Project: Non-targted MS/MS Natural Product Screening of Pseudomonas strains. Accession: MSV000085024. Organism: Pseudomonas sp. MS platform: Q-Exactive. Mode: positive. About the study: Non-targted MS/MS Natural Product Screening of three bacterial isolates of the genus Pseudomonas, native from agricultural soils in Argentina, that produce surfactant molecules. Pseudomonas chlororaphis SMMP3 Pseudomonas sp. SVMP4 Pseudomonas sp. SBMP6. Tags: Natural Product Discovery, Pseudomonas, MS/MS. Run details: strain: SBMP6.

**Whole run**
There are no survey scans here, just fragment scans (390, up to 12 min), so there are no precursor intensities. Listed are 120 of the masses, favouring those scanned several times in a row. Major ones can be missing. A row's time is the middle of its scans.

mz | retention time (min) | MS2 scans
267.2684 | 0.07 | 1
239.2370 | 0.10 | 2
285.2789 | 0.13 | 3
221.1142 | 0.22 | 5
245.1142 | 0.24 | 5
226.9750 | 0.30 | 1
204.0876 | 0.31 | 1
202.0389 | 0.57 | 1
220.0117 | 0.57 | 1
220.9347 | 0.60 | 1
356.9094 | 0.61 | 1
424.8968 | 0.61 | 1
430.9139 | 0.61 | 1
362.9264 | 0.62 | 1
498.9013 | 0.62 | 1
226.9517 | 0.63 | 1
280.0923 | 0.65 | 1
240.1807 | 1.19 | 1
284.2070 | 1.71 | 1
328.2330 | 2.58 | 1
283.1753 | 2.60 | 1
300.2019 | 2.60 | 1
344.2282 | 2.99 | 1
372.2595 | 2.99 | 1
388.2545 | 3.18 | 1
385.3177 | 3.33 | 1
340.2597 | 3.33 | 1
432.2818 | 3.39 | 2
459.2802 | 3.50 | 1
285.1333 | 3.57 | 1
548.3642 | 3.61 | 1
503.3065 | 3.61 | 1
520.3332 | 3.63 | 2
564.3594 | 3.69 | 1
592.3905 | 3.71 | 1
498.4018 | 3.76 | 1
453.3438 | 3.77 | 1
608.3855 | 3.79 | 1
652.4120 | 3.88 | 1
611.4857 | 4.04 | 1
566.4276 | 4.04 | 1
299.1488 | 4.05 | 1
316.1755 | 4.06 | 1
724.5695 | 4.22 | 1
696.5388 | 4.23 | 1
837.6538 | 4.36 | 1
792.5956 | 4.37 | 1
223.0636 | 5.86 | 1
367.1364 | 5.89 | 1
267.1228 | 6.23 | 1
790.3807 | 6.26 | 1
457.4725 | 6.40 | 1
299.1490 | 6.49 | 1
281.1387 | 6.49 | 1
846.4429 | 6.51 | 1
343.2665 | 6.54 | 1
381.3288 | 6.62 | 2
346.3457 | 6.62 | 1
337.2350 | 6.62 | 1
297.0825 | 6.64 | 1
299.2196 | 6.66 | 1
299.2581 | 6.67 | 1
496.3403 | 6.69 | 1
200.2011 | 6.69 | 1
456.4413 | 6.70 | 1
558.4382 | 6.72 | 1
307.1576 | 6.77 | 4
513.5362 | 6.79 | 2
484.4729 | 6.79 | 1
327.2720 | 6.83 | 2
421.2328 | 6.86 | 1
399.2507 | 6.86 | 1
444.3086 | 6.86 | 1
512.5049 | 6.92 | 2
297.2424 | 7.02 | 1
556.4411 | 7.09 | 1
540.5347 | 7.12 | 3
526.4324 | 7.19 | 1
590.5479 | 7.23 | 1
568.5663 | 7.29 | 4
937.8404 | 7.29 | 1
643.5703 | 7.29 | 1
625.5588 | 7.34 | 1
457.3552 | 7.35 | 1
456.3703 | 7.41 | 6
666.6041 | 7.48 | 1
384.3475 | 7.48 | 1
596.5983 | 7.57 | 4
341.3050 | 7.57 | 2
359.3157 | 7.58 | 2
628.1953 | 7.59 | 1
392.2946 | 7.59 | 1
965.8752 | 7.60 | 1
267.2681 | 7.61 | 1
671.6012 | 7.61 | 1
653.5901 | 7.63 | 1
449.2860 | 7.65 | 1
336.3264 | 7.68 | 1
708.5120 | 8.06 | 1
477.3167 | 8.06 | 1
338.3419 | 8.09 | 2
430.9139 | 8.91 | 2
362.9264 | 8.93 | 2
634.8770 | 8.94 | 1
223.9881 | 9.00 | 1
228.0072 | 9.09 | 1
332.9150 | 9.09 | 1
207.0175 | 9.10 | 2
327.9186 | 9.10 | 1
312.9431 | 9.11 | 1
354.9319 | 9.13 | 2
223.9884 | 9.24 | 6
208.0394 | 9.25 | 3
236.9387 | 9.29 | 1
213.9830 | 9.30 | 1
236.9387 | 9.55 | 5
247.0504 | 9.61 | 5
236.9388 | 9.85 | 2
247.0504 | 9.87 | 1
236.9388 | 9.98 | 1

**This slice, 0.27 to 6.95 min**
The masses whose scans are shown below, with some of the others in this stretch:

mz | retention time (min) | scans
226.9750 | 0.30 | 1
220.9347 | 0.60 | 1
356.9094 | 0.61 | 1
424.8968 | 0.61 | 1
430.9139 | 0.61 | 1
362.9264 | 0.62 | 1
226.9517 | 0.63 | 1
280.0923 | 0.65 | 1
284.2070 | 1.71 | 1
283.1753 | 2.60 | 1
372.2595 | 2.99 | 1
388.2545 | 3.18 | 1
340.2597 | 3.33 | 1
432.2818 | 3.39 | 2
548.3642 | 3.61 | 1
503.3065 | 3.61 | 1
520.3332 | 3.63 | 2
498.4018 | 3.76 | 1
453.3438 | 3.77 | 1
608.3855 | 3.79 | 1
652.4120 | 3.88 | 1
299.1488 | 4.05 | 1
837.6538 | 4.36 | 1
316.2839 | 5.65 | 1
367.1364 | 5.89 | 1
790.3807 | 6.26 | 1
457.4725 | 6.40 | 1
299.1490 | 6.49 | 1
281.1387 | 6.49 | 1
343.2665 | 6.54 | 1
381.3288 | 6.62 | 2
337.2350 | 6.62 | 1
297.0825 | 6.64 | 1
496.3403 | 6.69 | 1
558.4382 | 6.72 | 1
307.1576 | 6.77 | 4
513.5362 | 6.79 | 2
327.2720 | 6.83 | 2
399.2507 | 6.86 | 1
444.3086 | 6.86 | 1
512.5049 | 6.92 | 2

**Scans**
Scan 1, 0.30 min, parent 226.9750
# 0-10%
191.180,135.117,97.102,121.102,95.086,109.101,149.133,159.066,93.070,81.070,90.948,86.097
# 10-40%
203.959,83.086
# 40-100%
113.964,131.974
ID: Likely iron adduct ion: FeC6H7N2O4+.

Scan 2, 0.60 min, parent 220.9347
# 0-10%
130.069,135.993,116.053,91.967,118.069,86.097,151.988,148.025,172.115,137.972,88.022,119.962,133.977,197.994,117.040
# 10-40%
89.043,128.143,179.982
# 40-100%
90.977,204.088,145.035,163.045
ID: Unknown.

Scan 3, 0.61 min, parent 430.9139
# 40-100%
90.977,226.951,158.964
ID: Reads as salt cluster ion.

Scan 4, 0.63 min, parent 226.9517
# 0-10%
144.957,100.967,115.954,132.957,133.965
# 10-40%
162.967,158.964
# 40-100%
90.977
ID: Reads as salt cluster ion.

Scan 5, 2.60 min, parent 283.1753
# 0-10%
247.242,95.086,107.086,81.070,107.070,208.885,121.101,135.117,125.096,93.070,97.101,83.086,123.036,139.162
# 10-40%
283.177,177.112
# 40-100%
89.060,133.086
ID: [M+H]+ of C12H26O7, probably Hexaethylene glycol, OCCOCCOCCOCCOCCOCCO. Likely class: Organooxygen compounds.
Structure candidates for C12H26O7 [M+H]+, most likely first: Hexaethylene glycol, OCCOCCOCCOCCOCCOCCO (0.90); other (0.10)

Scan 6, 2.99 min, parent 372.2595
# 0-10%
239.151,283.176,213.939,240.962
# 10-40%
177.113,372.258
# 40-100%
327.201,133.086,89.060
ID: Likely formula C16H34O8 ([M+NH4]+, ion C16H38NO8+). Likely class: Organooxygen compounds.
Structure candidates for C16H34O8 [M+NH4]+, most likely first: CCOCCOCCOCCOCCOCCOCCOCCO (0.20); other (0.80)

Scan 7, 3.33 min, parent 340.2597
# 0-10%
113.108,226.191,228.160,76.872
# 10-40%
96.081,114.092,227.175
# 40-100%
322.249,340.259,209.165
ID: Ion formula C18H34N3O3+; adduct and structure open.

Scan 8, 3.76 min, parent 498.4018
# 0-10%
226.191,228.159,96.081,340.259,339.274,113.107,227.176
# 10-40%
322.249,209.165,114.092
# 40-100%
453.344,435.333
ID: Unassigned.

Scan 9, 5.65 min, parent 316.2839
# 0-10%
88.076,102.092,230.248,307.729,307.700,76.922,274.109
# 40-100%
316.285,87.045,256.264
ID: Tentatively 2-[dodecyl(2-hydroxyethyl)amino]ethyl acetate, CCCCCCCCCCCCN(CCO)CCOC(C)=O or a related isomer (C18H37NO3, [M+H]+).

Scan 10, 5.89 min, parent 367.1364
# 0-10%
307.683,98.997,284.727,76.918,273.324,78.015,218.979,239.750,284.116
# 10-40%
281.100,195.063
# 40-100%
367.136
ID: Best ion formula, uncertain: C16H24NaO8+.

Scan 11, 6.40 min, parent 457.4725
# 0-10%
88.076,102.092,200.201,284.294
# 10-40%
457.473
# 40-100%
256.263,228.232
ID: Not annotated.

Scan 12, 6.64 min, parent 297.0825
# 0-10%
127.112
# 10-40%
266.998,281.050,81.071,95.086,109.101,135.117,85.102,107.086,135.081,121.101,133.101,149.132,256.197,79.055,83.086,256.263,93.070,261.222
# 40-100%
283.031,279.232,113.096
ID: Unassigned.

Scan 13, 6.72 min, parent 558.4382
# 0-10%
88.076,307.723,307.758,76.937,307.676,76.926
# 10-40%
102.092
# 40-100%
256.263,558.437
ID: Not annotated.

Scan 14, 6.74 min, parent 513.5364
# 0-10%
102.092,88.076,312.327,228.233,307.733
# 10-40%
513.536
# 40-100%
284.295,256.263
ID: Unknown.

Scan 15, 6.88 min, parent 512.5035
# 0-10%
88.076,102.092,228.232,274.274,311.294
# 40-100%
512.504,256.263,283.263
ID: Ion formula C32H66NO3+; adduct and structure open.

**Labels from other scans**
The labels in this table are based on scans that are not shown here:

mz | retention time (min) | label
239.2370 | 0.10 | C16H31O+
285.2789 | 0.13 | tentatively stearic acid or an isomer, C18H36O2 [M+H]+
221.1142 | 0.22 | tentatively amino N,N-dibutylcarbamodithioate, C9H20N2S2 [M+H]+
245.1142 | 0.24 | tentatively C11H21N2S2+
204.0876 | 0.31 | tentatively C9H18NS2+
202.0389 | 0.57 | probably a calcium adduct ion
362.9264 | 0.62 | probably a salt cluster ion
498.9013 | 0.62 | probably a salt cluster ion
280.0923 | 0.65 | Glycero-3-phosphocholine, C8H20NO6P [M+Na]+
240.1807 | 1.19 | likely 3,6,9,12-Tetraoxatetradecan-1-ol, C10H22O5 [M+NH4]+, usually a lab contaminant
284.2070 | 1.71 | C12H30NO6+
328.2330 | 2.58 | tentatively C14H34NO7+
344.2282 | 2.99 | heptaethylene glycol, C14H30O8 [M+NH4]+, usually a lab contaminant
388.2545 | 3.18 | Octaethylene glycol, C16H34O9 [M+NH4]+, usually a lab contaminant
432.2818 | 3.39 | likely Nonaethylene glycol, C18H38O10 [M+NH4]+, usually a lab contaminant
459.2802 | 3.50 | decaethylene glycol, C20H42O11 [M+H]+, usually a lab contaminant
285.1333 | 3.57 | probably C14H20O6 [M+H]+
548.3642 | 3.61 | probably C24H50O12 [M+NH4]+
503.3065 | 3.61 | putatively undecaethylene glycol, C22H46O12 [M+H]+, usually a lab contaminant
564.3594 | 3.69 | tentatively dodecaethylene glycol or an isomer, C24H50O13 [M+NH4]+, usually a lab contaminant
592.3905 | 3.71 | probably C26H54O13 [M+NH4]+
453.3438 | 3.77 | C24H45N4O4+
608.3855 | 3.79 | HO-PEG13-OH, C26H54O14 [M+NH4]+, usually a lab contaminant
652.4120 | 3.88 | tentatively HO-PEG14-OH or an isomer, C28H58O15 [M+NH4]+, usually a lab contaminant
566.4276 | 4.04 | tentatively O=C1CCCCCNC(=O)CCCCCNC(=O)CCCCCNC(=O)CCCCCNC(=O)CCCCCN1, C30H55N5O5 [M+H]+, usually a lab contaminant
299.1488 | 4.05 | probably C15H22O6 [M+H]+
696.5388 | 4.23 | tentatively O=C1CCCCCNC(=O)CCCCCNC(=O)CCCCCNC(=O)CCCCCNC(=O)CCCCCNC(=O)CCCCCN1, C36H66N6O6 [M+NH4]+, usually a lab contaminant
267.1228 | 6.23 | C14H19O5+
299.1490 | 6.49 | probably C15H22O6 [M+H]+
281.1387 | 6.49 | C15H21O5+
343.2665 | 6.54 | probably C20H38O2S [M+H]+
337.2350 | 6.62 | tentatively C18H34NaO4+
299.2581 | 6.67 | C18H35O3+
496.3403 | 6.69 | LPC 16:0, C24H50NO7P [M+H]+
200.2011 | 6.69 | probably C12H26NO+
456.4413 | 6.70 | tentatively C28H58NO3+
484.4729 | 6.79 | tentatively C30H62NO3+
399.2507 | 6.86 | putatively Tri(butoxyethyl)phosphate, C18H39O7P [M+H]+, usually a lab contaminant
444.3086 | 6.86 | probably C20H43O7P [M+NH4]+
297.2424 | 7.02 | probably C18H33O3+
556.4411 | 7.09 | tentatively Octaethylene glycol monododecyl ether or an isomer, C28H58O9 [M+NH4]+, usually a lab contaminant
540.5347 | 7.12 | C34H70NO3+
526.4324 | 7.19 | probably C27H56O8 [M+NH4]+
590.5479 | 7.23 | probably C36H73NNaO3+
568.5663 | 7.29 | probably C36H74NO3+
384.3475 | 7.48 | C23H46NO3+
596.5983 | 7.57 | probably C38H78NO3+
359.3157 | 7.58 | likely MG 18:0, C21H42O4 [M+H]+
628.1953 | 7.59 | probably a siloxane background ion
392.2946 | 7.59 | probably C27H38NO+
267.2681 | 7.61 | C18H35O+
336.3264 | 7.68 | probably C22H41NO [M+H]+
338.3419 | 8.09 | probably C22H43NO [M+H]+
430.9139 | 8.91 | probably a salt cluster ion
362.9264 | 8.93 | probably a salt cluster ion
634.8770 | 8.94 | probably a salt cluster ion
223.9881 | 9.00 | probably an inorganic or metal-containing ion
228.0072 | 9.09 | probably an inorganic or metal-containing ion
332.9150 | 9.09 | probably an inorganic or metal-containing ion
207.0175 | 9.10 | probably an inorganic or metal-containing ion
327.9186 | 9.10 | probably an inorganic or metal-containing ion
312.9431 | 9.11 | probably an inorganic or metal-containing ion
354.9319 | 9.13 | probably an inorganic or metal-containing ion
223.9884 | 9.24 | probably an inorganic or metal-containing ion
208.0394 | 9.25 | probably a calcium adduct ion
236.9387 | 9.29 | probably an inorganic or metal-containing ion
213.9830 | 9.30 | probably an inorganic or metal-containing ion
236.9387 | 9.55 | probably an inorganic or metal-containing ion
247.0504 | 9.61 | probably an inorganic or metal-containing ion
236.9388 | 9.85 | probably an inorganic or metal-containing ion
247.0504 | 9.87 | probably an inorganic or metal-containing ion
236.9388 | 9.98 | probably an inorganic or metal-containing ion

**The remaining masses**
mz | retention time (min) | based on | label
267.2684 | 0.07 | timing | probably [M+H-H2O]+ of the molecule that gives 285.2789 (tentatively stearic acid or an isomer)
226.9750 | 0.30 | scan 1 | probably an iron adduct ion
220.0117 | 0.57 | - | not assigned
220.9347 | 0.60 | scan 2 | not assigned
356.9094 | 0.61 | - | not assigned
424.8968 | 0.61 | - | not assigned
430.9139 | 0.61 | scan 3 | probably a salt cluster ion
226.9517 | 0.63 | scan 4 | probably a salt cluster ion
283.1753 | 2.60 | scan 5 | likely Hexaethylene glycol, C12H26O7 [M+H]+, usually a lab contaminant
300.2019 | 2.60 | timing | probably [M+NH4]+ of the molecule that gives 283.1753 (likely Hexaethylene glycol), usually a lab contaminant
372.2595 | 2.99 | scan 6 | probably C16H34O8 [M+NH4]+
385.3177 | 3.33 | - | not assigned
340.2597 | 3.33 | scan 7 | probably C18H34N3O3+
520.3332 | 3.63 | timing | probably [M+NH4]+ of the molecule that gives 503.3065 (putatively undecaethylene glycol), usually a lab contaminant
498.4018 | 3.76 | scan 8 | not assigned
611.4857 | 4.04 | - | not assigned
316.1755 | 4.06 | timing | probably [M+NH4]+ of the molecule that gives 299.1488 (C15H22O6)
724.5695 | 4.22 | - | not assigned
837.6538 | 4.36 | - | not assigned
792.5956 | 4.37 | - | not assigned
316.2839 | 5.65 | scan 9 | tentatively 2-[dodecyl(2-hydroxyethyl)amino]ethyl acetate or an isomer, C18H37NO3 [M+H]+, usually a lab contaminant
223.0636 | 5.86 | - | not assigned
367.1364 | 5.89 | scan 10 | tentatively C16H24NaO8+
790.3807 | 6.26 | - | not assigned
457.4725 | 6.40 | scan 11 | not assigned
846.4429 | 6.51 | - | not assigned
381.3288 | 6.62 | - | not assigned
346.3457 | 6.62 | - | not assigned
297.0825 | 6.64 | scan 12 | not assigned
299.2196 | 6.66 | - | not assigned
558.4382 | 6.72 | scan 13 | not assigned
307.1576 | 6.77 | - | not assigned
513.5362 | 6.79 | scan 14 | not assigned
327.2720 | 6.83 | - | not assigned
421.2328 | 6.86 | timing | probably [M+Na]+ of the molecule that gives 399.2507 (putatively Tri(butoxyethyl)phosphate), usually a lab contaminant
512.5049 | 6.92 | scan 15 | probably C32H66NO3+
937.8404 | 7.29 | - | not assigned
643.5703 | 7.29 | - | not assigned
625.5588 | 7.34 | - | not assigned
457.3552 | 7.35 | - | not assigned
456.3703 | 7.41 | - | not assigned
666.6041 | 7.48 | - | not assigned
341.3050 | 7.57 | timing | probably [M+H-H2O]+ of the molecule that gives 359.3157 (likely MG 18:0)
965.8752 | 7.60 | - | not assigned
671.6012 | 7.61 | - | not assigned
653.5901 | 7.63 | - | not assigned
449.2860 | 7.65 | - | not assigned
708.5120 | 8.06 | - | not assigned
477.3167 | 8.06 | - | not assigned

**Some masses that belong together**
- At 0.13 min, 2 masses probably come from one molecule, tentatively stearic acid or an isomer (C18H36O2): 285.2789 [M+H]+ and 267.2684 [M+H-H2O]+.
- At 2.60 min, 2 masses probably come from one molecule, likely Hexaethylene glycol (C12H26O7), usually a lab contaminant: 283.1753 [M+H]+ and 300.2019 [M+NH4]+.
- At 3.61 min, 2 masses probably come from one molecule, putatively undecaethylene glycol (C22H46O12), usually a lab contaminant: 503.3065 [M+H]+ and 520.3332 [M+NH4]+.
- At 4.05 min, 2 masses probably come from one molecule, C15H22O6: 299.1488 [M+H]+ and 316.1755 [M+NH4]+.
- At 6.86 min, 2 masses probably come from one molecule, putatively Tri(butoxyethyl)phosphate (C18H39O7P), usually a lab contaminant: 399.2507 [M+H]+ and 421.2328 [M+Na]+.
- At 7.58 min, 2 masses probably come from one molecule, likely MG 18:0 (C21H42O4): 359.3157 [M+H]+ and 341.3050 [M+H-H2O]+.